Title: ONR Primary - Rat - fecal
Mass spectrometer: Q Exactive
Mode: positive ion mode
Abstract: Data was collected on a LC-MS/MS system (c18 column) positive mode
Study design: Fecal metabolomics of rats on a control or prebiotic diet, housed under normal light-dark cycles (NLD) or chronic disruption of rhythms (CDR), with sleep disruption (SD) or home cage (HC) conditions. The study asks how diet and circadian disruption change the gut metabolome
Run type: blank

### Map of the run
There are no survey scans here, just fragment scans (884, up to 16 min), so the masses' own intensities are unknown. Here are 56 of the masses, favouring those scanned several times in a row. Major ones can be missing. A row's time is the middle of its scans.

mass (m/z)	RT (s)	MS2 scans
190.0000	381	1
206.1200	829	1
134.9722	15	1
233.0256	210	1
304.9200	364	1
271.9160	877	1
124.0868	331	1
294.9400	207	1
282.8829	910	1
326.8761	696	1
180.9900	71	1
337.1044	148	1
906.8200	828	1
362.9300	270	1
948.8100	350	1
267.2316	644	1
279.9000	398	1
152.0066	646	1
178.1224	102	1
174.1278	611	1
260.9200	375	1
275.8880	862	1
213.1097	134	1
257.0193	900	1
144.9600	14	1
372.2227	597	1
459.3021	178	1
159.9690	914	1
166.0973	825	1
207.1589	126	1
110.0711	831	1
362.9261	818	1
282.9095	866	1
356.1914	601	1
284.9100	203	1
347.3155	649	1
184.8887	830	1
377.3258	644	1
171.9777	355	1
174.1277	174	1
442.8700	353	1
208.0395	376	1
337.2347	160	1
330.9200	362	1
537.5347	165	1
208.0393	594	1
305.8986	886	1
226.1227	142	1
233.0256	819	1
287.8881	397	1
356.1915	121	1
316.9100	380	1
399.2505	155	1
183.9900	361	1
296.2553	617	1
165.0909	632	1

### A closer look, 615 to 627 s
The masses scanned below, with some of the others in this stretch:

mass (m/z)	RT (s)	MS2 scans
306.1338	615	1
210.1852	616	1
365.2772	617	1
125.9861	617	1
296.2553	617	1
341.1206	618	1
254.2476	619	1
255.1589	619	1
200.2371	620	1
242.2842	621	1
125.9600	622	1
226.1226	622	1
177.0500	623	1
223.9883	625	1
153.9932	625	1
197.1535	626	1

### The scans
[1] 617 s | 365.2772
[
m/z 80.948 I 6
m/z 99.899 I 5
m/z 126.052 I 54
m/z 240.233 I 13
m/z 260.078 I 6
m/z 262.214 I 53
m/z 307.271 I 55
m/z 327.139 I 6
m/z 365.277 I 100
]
[M+Na]+ of C19H38N2O3; a weak lead is Lauramidopropyl betaine, CCCCCCCCCCCC(=O)NCCC[N+](C)(C)CC(=O)[O-] or something close to it.
Peaks:
  365.277 C19H38N2NaO3+ precursor
  307.271 C17H36N2NaO+ loss of C2H2O2
  262.214 C15H29NNaO+
  240.233 C15H30NO+
  126.052 C4H9NNaO2+

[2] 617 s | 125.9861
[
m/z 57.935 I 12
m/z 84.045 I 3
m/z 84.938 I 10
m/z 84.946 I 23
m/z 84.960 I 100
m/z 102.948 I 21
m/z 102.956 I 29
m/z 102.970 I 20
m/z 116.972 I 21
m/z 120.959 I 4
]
Reads as inorganic or metal-containing ion.

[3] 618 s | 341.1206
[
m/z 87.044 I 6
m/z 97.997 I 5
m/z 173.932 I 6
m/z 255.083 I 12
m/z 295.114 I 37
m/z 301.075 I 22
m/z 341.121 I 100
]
Likely formula C14H22O8 ([M+Na]+, ion C14H22NaO8+). A better scan would help confirm this.
Structure candidates for C14H22O8 [M+Na]+, most likely first:
  O=COCCCOC(=O)CCCCC(=O)OCCCOC=O (in silico): 0.06
  CC(COC(=O)CCCCC(=O)OCC(C)OC=O)OC=O (in silico): 0.04
  not listed: 0.90
Peaks:
  341.121 C14H22NaO8+ precursor
  295.114 C13H20NaO6+ loss of CH2O2
  255.083 C10H16NaO6+ loss of C4H6O2
  87.044 C4H7O2+

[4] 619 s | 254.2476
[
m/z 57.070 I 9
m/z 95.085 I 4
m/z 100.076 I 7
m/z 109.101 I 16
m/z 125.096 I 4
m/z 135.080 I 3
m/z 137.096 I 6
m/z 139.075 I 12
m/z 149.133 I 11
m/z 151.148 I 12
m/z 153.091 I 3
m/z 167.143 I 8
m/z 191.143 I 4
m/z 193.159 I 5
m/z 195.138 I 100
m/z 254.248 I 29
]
The ion is C16H32NO+. A better scan would help confirm this. Much of the strong signal is not assigned to this ion.

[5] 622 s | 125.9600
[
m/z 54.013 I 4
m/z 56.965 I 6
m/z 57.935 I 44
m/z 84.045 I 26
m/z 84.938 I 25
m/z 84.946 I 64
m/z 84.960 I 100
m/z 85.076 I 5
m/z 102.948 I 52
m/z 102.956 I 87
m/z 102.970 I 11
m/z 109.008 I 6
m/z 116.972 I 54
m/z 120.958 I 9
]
Reads as inorganic or metal-containing ion.

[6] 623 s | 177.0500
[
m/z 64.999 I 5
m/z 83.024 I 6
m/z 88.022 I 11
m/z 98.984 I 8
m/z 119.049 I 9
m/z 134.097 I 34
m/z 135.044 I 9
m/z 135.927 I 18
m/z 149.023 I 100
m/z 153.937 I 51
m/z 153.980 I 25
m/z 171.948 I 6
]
Unassigned.

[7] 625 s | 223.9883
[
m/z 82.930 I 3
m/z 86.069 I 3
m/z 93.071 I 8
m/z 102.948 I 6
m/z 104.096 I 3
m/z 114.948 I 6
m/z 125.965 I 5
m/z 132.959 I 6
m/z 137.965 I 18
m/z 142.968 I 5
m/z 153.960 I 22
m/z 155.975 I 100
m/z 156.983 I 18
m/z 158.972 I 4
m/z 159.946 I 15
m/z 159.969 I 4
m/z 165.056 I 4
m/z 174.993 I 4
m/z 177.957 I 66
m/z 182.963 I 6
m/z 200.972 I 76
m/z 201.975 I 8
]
Reads as inorganic or metal-containing ion.

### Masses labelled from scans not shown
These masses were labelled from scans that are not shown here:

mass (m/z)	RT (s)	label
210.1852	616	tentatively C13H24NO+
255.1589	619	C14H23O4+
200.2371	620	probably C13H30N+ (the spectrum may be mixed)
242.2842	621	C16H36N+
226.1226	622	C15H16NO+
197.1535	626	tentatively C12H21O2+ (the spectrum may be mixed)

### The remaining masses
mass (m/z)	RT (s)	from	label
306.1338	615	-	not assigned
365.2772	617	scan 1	tentatively Lauramidopropyl betaine or an isomer, C19H38N2O3 [M+Na]+, usually a lab contaminant
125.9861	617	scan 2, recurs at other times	probably an inorganic or metal-containing ion (perhaps background, or a peak's tail)
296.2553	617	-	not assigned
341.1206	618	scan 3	probably C14H22O8 [M+Na]+
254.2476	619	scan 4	probably C16H32NO+ (the spectrum may be mixed)
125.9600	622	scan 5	probably an inorganic or metal-containing ion
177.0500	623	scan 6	not assigned
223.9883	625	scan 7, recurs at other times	probably an inorganic or metal-containing ion (perhaps background, or a peak's tail)
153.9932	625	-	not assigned